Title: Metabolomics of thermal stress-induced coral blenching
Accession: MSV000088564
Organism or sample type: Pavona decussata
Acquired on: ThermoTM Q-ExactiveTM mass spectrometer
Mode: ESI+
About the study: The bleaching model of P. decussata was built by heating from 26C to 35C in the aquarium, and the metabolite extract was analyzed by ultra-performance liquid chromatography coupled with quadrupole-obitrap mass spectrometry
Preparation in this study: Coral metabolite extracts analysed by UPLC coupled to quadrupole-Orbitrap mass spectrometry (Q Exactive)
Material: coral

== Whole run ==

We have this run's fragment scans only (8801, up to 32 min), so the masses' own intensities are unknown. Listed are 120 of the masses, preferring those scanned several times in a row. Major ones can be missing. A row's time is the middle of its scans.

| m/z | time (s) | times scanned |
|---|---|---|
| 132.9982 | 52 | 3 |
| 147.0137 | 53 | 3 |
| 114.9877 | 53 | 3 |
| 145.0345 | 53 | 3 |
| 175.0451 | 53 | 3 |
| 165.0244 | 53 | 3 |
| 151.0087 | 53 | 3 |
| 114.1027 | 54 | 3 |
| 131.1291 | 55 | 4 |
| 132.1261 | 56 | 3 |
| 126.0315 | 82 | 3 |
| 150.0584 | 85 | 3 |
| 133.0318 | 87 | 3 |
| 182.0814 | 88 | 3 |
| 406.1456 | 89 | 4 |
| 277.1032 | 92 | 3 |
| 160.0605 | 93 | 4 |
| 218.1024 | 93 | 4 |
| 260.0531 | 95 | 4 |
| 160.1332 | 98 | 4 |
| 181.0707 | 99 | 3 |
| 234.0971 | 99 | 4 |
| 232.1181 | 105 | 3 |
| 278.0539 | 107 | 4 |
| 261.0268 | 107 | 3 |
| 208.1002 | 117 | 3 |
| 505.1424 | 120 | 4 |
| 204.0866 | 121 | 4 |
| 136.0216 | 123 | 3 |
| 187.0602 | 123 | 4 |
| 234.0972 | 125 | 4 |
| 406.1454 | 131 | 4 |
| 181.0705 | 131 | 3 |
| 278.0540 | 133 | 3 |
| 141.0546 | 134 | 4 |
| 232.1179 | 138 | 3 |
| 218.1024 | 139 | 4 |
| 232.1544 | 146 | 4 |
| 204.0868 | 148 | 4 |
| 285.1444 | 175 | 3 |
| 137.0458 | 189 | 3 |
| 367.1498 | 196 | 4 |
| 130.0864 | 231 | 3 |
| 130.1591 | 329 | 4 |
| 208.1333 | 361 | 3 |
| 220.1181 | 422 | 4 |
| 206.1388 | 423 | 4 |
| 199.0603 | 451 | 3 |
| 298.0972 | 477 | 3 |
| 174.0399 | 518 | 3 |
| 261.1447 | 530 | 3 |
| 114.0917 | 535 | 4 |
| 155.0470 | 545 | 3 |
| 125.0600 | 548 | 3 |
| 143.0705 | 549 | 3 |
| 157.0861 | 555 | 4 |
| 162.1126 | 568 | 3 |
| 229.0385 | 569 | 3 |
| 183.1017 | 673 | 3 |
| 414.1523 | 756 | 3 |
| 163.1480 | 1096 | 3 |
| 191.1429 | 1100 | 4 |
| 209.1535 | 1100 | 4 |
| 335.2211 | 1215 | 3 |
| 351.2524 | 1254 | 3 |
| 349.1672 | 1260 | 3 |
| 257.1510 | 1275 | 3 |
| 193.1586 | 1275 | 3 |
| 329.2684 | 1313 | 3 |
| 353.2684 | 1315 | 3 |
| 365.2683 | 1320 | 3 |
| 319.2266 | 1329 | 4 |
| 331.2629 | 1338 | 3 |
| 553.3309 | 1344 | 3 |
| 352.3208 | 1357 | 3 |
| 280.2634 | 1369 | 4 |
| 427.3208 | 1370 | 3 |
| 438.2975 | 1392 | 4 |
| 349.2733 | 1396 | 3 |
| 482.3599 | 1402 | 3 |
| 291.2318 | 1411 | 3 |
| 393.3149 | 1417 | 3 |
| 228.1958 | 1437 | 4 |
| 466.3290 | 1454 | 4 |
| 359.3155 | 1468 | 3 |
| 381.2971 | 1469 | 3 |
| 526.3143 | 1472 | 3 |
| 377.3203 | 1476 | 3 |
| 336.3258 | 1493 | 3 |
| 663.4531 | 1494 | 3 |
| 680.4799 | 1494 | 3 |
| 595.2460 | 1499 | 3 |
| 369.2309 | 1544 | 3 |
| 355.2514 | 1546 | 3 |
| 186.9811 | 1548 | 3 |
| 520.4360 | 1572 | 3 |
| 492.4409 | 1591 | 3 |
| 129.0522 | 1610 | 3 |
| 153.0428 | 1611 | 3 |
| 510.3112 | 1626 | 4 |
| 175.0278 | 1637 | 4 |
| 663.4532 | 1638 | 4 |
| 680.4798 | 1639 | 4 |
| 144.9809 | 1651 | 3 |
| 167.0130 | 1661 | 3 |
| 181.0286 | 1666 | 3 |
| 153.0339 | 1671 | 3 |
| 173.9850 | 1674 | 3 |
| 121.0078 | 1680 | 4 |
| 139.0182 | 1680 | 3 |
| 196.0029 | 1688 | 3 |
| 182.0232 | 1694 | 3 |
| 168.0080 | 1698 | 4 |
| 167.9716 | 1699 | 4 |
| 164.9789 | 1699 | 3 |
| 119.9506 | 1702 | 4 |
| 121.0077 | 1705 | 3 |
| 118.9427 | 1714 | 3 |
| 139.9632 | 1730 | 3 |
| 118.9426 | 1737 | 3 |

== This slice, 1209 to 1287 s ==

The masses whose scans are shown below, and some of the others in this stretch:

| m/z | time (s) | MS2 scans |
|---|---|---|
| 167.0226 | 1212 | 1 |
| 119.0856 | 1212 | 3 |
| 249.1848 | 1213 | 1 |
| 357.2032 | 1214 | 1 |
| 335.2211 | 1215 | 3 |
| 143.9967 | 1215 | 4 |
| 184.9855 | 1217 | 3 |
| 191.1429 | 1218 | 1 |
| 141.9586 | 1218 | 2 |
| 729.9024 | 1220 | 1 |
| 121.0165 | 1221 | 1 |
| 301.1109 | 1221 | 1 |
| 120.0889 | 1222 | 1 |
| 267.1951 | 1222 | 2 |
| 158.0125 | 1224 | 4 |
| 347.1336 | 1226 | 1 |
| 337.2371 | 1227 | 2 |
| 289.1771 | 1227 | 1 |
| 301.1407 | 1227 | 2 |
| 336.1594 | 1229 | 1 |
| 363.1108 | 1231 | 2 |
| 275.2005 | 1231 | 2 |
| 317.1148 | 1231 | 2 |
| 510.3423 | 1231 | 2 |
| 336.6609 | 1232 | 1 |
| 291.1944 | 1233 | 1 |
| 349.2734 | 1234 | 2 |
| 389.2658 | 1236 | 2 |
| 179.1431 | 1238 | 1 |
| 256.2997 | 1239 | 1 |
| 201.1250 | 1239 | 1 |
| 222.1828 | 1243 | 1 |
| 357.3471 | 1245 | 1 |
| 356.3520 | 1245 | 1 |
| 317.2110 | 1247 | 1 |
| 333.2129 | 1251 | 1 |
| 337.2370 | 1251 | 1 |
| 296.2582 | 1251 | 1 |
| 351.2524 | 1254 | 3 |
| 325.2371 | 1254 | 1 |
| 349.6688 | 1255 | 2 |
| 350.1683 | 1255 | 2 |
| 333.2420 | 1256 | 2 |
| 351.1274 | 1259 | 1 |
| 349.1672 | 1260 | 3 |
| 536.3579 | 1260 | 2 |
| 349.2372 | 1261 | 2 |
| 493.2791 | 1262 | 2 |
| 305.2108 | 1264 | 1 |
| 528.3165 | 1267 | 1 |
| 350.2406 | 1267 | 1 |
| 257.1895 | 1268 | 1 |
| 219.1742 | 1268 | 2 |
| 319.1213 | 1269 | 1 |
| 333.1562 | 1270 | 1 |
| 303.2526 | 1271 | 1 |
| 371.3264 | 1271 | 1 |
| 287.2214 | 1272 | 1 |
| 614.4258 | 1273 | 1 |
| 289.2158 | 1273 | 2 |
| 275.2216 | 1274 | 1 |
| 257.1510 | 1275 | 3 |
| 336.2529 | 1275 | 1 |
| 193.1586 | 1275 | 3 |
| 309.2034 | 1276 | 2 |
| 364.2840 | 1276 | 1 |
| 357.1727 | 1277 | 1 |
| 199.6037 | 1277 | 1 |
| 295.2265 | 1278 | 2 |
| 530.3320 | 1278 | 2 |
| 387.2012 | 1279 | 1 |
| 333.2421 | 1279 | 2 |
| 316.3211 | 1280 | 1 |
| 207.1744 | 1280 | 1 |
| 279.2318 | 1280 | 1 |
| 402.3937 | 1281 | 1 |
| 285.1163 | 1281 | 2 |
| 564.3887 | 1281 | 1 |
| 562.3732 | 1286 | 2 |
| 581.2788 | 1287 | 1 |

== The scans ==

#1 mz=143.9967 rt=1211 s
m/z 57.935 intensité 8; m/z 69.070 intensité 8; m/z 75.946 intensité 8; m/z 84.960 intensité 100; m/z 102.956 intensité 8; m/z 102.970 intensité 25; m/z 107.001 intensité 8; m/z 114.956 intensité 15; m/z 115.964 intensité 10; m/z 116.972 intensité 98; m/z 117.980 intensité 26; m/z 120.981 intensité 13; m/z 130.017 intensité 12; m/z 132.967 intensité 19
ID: Reads as inorganic or metal-containing ion.

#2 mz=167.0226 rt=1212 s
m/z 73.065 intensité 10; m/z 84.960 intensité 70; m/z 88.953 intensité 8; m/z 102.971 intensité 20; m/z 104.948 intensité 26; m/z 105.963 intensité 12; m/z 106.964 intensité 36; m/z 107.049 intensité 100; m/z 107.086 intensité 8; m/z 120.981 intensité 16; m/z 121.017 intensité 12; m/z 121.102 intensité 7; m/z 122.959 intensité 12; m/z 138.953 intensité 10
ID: Reads as inorganic or metal-containing ion.

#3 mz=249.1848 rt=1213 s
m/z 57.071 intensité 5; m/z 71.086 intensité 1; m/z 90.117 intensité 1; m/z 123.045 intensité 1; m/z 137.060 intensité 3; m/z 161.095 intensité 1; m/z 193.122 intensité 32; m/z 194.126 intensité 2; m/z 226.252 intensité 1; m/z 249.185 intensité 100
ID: [M+H]+ of C16H24O2, probably 3',5'-Bis(tert-butyl)-4'-hydroxyacetophenone, CC(=O)c1cc(C(C)(C)C)c(O)c(C(C)(C)C)c1.
Peak formulas, by exact mass:
  57.071 = C4H9+ (piece *C(C)(C)C)
  137.060 = C8H9O2+
  193.122 = C12H17O2+ (piece *c1cc(C(C)=O)cc(C(C)(C)C)c1O)
  249.185 = C16H25O2+ precursor
Chance of each structure for C16H24O2 [M+H]+:
  3',5'-Bis(tert-butyl)-4'-hydroxyacetophenone, CC(=O)c1cc(C(C)(C)C)c(O)c(C(C)(C)C)c1 (75%)
  1-(3,5-ditert-butyl-2-hydroxyphenyl)ethanone, CC(=O)c1cc(C(C)(C)C)cc(C(C)(C)C)c1O (3%)
  7-tert-butyl-2,2,8-trimethyl-3,4-dihydrochromen-6-ol, Cc1c2c(cc(O)c1C(C)(C)C)CCC(C)(C)O2 (3%)
  something else (19%)

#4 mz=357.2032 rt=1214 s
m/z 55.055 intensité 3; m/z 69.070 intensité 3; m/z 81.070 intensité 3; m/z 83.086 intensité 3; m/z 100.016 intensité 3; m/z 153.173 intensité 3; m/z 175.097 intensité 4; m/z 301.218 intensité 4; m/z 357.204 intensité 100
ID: Tentative composition C20H30NaO4+.
Peak formulas, by exact mass:
  55.055 = C4H7+
  69.070 = C5H9+
  81.070 = C6H9+
  83.086 = C6H11+
  175.097 = C8H15O4+
  357.204 = C20H30NaO4+ precursor

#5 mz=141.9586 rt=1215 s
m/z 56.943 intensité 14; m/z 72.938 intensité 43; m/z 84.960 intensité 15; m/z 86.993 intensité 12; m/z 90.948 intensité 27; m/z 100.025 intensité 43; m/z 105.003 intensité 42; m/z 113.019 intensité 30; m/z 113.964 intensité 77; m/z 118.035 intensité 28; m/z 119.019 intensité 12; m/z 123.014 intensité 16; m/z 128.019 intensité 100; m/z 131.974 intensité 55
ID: Likely iron adduct ion: FeC3H4NO2+.

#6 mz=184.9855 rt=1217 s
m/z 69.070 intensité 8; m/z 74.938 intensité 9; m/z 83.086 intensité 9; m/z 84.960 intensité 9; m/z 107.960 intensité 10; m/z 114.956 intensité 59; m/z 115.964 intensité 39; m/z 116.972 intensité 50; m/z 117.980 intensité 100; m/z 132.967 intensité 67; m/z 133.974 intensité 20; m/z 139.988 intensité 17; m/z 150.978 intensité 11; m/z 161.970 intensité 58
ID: Reads as inorganic or metal-containing ion.

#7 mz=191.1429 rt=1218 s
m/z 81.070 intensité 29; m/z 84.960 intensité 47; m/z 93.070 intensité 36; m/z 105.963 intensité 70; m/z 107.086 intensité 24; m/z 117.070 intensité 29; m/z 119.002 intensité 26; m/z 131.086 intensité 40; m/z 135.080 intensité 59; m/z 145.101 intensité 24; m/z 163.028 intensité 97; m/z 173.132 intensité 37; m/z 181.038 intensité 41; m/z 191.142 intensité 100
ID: Ion formula C13H19O+; adduct and structure open.
Peak formulas, by exact mass:
  81.070 = C6H9+
  93.070 = C7H9+ loss of C6H10O
  107.086 = C8H11+ loss of C5H8O
  117.070 = C9H9+ loss of C4H10O
  131.086 = C10H11+ loss of C3H8O
  135.080 = C9H11O+ loss of C4H8
  145.101 = C11H13+ loss of C2H6O
  173.132 = C13H17+ loss of H2O
  191.142 = C13H19O+ precursor
Chance of each structure for C13H18O [M+H]+:
  5-hexa-1,5-dien-2-yl-2-methylcyclohex-2-en-1-one, C=CCCC(=C)C1CC=C(C)C(=O)C1 (7%)
  15-nor-Prezizaan-7-one, C=C1C(=O)C2CCC(C)C23CCC1C3 (5%)
  something else (88%)

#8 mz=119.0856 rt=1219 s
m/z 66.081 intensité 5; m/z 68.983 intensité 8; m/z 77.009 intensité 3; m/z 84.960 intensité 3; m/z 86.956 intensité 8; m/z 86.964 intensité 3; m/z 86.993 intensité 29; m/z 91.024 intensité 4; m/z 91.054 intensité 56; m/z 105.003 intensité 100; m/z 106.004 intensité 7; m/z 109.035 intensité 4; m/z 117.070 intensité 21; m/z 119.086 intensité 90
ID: Ion formula C9H11+; adduct and structure open. May be an in-source fragment.

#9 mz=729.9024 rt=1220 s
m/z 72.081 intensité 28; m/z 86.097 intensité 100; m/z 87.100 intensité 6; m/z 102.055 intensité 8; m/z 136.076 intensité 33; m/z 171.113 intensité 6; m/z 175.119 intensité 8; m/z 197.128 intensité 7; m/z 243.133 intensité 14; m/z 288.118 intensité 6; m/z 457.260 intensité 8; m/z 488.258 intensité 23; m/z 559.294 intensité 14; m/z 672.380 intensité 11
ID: Small ions: 136.076 C8H10NO+, 102.055 C4H8NO2+, 86.097 C5H12N+, 72.081 C4H10N+. Often a marker: 136.076 (tyrosine immonium), 86.097 (leucine or isoleucine immonium); isomers are possible.

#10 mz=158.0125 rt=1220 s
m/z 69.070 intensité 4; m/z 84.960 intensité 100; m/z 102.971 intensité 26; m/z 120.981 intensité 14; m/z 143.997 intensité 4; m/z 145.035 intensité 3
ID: Likely calcium adduct ion: CaC4H8NO3+.

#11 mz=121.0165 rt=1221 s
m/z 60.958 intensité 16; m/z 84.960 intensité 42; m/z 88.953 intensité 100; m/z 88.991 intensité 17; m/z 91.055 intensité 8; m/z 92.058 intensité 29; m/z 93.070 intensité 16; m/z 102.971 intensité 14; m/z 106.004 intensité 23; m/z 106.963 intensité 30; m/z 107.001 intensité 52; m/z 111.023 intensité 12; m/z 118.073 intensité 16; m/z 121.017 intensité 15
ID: Mass differences fit CH4O to 88.991.

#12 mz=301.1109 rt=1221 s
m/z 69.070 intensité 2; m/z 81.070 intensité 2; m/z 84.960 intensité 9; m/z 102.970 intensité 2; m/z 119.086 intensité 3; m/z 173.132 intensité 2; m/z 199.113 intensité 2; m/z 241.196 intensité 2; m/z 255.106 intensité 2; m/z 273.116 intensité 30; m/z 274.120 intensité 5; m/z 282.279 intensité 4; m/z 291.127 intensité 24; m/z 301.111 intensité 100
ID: Mass differences fit CO to 273.116. Small ions: 119.086 C9H11+, 81.070 C6H9+, 69.070 C5H9+.

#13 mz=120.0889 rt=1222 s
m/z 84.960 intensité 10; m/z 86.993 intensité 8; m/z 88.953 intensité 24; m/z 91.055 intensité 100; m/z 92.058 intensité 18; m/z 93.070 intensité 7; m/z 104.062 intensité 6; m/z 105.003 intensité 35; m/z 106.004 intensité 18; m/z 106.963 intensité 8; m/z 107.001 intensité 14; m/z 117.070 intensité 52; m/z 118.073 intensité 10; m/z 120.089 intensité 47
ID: Unassigned.

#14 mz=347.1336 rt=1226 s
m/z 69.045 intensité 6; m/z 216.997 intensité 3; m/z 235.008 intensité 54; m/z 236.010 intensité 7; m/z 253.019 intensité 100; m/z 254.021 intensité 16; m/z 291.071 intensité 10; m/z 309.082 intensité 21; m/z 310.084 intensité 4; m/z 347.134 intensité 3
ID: Mass differences fit C4H8 to 291.071. Small ions: 69.045 C3H5N2+.

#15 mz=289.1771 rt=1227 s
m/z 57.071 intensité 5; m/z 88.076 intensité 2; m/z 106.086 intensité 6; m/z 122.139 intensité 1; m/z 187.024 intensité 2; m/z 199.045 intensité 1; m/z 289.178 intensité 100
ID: Small ions: 106.086 C4H12NO2+, 88.076 C4H10NO+, 57.071 C4H9+.

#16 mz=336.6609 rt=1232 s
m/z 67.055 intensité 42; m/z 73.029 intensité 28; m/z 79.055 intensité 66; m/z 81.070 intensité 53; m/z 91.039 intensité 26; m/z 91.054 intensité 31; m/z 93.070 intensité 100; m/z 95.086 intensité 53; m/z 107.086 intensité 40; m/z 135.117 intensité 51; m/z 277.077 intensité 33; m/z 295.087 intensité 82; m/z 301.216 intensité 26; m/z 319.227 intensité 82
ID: Small ions: 135.117 C10H15+, 107.086 C8H11+, 95.086 C7H11+, 93.070 C7H9+, 91.054 C7H7+, 91.039 C3H7O3+, 81.070 C6H9+, 79.055 C6H7+, 73.029 C3H5O2+, 67.055 C5H7+. Often a marker: 91.054 (benzyl or tropylium); isomers are possible.

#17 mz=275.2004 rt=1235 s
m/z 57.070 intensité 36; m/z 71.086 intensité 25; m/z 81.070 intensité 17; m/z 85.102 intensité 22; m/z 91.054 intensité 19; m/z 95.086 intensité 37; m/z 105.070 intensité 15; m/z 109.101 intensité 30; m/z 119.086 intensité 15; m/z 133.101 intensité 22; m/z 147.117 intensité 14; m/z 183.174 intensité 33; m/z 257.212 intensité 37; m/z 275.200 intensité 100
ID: Tentative composition C18H27O2+.
Peak formulas, by exact mass:
  57.070 = C4H9+
  71.086 = C5H11+
  81.070 = C6H9+
  85.102 = C6H13+
  91.054 = C7H7+
  95.086 = C7H11+
  105.070 = C8H9+
  109.101 = C8H13+
  119.086 = C9H11+
  133.101 = C10H13+
  147.117 = C11H15+
  183.174 = C12H23O+ loss of C6H4O
  275.200 = C18H27O2+ precursor

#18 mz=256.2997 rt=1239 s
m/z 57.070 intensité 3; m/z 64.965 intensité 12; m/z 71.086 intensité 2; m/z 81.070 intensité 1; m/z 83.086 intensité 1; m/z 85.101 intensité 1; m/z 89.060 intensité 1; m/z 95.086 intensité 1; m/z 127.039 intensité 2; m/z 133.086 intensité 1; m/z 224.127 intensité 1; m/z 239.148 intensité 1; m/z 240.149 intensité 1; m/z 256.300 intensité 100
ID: Tentative composition C17H38N+.

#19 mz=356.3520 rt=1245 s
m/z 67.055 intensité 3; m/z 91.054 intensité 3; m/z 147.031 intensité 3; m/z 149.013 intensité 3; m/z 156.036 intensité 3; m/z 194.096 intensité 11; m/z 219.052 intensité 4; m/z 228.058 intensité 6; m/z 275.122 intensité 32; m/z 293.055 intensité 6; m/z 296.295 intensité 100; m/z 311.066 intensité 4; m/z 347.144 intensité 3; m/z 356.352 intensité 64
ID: Tentative composition C22H46NO2+.
Peak formulas, by exact mass:
  296.295 = C19H38NO+ loss of C3H8O
  356.352 = C22H46NO2+ precursor

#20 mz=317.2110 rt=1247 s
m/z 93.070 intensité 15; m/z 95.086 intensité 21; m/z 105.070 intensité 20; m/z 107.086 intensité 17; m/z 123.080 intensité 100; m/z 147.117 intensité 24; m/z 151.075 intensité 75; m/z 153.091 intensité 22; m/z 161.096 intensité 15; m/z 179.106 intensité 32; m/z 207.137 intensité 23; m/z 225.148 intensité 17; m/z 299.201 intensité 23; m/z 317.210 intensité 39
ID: C20H29O3+; most likely C20H28O3 as [M+H]+. No structure assigned.
Peak formulas, by exact mass:
  93.070 = C7H9+
  95.086 = C7H11+
  105.070 = C8H9+
  107.086 = C8H11+
  123.080 = C8H11O+
  147.117 = C11H15+
  151.075 = C9H11O2+
  153.091 = C9H13O2+
  161.096 = C11H13O+
  179.106 = C11H15O2+
  225.148 = C13H21O3+ loss of C7H8
  299.201 = C20H27O2+ loss of H2O
  317.210 = C20H29O3+ precursor

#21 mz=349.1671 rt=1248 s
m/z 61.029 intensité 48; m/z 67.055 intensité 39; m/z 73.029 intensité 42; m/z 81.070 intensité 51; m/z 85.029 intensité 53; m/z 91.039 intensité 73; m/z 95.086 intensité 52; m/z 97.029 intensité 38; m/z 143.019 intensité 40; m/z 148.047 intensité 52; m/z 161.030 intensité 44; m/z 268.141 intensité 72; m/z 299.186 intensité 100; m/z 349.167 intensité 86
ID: Small ions: 97.029 C5H5O2+, 95.086 C7H11+, 91.039 C3H7O3+, 85.029 C4H5O2+, 81.070 C6H9+, 73.029 C3H5O2+, 67.055 C5H7+, 61.029 C2H5O2+.

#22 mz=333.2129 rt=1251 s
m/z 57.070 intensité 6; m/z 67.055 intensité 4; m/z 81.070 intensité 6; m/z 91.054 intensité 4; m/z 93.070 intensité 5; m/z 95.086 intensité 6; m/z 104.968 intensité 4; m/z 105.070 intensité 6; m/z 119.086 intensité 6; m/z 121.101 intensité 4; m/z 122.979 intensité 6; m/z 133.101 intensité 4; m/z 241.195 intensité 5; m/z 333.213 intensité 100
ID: Small ions: 121.101 C9H13+, 119.086 C9H11+, 105.070 C8H9+, 95.086 C7H11+, 93.070 C7H9+, 91.054 C7H7+, 81.070 C6H9+, 67.055 C5H7+, 57.070 C4H9+. Often a marker: 91.054 (benzyl or tropylium); isomers are possible.

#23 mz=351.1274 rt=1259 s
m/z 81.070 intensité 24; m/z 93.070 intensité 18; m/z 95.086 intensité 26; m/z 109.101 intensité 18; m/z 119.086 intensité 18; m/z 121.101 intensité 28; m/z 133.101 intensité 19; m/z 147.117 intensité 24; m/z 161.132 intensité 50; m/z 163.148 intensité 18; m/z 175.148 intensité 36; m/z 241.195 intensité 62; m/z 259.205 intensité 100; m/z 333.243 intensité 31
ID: Small ions: 163.148 C12H19+, 161.132 C12H17+, 147.117 C11H15+, 133.101 C10H13+, 121.101 C9H13+, 119.086 C9H11+, 109.101 C8H13+, 95.086 C7H11+, 93.070 C7H9+, 81.070 C6H9+.

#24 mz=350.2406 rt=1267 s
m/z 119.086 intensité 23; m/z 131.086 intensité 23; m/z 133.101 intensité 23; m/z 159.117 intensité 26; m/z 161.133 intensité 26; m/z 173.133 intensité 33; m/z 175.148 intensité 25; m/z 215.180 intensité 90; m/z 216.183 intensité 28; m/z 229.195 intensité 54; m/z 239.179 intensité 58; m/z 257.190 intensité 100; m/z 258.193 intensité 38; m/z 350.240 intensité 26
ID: Ion formula C21H33O4+; adduct and structure open. The selected precursor is its M+1 isotope peak.

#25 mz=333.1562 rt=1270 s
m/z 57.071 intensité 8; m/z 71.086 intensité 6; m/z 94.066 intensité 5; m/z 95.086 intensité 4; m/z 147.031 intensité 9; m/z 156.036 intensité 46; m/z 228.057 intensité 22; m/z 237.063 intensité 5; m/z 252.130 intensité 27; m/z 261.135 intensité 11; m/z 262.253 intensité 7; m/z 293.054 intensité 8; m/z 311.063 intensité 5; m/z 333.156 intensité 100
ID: Small ions: 95.086 C7H11+, 94.066 C6H8N+, 71.086 C5H11+, 57.071 C4H9+.

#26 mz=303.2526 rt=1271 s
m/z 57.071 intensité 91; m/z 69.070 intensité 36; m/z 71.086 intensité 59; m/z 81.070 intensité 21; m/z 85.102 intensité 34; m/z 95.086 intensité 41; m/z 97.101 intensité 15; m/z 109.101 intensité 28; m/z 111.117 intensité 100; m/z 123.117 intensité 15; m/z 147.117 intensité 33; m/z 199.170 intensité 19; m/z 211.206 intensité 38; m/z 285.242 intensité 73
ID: [M+H]+ of MG 14:0, C17H34O4; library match, given at the level the spectrum supports. Compound class: monoacylglycerol.
Peak formulas, by exact mass:
  57.071 = C4H9+
  69.070 = C5H9+
  71.086 = C5H11+
  81.070 = C6H9+
  85.102 = C6H13+
  95.086 = C7H11+
  97.101 = C7H13+
  109.101 = C8H13+
  111.117 = C8H15+
  123.117 = C9H15+
  211.206 = C14H27O+ loss of C3H8O3
  285.242 = C17H33O3+ loss of H2O

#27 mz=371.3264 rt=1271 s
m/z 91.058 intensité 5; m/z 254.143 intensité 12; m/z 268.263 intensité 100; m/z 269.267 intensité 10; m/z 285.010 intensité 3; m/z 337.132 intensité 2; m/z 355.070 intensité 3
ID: Ranked ion formulas (unconfirmed): C21H43N2O3+, score 0.52.

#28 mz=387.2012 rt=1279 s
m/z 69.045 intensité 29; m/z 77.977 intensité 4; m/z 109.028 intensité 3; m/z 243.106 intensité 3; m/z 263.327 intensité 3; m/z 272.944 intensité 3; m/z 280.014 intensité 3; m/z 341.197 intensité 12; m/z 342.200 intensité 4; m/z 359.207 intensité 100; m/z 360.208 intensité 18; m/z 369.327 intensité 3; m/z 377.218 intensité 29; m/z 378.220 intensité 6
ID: Mass differences fit CO to 359.207, CH2O2 to 341.197. Small ions: 69.045 C3H5N2+.

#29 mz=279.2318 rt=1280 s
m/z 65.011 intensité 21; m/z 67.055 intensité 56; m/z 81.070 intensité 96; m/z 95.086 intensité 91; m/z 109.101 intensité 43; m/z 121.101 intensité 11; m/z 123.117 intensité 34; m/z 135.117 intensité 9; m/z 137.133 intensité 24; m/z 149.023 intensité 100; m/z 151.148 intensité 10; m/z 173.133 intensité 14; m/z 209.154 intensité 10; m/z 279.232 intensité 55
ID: Ion formula C18H31O2+; adduct and structure open. Class: Fatty Acyls.
Peak formulas, by exact mass:
  67.055 = C5H7+
  81.070 = C6H9+
  95.086 = C7H11+
  109.101 = C8H13+
  121.101 = C9H13+
  123.117 = C9H15+
  135.117 = C10H15+
  137.133 = C10H17+
  151.148 = C11H19+
  209.154 = C13H21O2+ loss of C5H10
  279.232 = C18H31O2+ precursor

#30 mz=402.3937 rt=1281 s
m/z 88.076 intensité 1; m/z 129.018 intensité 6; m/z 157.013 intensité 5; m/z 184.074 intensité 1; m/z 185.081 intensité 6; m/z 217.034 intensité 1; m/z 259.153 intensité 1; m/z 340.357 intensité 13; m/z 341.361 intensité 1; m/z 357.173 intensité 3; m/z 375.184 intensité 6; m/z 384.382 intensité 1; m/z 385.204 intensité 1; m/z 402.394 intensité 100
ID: Small ions: 129.018 C5H5O4+, 88.076 C4H10NO+.

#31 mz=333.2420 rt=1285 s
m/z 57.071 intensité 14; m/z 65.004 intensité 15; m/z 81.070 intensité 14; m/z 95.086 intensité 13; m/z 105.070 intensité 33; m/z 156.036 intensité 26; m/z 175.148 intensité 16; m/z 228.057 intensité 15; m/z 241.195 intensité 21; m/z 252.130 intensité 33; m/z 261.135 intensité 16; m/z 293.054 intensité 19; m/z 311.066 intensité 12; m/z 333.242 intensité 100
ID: Ion formula C21H33O3+; adduct and structure open.
Peak formulas, by exact mass:
  57.071 = C4H9+
  81.070 = C6H9+
  95.086 = C7H11+
  105.070 = C8H9+
  175.148 = C13H19+
  241.195 = C18H25+ loss of C3H8O3
  333.242 = C21H33O3+ precursor

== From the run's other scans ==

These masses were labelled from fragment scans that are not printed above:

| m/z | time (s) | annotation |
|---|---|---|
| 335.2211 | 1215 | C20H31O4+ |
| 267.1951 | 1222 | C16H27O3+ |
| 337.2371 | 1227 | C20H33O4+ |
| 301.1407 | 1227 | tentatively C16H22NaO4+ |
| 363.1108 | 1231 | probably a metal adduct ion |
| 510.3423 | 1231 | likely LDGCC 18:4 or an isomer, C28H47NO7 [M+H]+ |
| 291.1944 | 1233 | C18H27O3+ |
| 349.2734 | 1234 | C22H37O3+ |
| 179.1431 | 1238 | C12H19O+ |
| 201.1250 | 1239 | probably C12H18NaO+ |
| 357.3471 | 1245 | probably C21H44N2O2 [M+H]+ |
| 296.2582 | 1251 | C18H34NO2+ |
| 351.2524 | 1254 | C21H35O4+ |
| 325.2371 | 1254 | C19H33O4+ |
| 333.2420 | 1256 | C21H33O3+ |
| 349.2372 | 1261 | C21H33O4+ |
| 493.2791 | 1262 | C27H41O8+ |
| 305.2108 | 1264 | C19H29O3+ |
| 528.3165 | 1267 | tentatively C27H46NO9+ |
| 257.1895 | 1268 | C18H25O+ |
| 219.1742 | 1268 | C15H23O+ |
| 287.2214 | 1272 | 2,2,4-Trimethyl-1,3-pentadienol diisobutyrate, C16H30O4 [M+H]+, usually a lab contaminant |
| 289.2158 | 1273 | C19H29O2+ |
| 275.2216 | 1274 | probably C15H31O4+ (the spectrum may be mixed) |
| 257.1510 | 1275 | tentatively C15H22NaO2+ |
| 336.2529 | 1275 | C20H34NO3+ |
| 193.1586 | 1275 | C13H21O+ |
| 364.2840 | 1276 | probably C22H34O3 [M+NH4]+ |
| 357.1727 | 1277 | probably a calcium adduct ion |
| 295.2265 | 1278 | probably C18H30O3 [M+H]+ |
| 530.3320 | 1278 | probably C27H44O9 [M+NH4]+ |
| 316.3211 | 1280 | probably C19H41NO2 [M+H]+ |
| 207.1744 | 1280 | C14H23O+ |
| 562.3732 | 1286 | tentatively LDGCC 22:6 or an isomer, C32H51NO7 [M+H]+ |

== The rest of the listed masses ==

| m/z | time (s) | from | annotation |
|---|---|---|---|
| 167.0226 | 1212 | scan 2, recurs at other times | probably an inorganic or metal-containing ion (perhaps background, or a peak's tail) |
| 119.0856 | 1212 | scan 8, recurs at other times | probably C9H11+ (perhaps background, or a peak's tail) |
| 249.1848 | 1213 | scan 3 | likely 3',5'-Bis(tert-butyl)-4'-hydroxyacetophenone, C16H24O2 [M+H]+, usually a lab contaminant |
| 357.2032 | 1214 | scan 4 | tentatively C20H30NaO4+ |
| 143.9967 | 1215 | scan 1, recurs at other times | probably an inorganic or metal-containing ion (perhaps background, or a peak's tail) |
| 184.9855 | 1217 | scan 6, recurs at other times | probably an inorganic or metal-containing ion (perhaps background, or a peak's tail) |
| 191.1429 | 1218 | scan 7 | C13H19O+ |
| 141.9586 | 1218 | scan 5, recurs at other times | probably an iron adduct ion (perhaps background, or a peak's tail) |
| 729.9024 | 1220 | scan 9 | not assigned |
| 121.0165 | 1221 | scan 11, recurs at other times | not assigned (perhaps background, or a peak's tail) |
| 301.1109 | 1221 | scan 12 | not assigned |
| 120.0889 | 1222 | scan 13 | not assigned |
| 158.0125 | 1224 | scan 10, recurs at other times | probably a calcium adduct ion (perhaps background, or a peak's tail) |
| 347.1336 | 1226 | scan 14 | not assigned |
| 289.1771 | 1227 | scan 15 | not assigned |
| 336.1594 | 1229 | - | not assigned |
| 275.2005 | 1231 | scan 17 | tentatively C18H27O2+ |
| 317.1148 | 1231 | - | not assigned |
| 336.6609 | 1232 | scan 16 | not assigned |
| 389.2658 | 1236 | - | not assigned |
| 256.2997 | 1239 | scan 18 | tentatively C17H38N+ |
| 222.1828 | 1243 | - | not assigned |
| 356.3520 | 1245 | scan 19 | tentatively C22H46NO2+ |
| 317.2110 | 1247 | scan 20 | probably C20H28O3 [M+H]+ |
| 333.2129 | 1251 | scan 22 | not assigned |
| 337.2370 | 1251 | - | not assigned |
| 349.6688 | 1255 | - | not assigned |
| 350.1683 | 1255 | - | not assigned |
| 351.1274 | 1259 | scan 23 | not assigned |
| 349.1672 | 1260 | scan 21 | not assigned |
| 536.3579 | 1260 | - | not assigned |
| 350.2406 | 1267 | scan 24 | perhaps an isotope peak of C21H33O4+ |
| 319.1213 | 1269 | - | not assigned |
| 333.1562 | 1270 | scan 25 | not assigned |
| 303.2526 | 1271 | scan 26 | putatively MG 14:0, C17H34O4 [M+H]+ |
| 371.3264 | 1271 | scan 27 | not assigned |
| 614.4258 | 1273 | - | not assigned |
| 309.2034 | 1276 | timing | probably [M+Na]+ of the molecule that gives 287.2214 (C16H30O4), usually a lab contaminant |
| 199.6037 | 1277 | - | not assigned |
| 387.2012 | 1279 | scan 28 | not assigned |
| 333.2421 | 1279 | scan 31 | C21H33O3+ |
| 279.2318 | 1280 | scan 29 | C18H31O2+ |
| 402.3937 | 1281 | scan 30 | not assigned |
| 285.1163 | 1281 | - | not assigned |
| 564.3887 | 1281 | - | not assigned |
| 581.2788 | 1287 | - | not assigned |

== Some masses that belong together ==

- At 1272 s, 2 masses probably come from one molecule, 2,2,4-Trimethyl-1,3-pentadienol diisobutyrate (C16H30O4), usually a lab contaminant: 287.2214 [M+H]+ and 309.2034 [M+Na]+.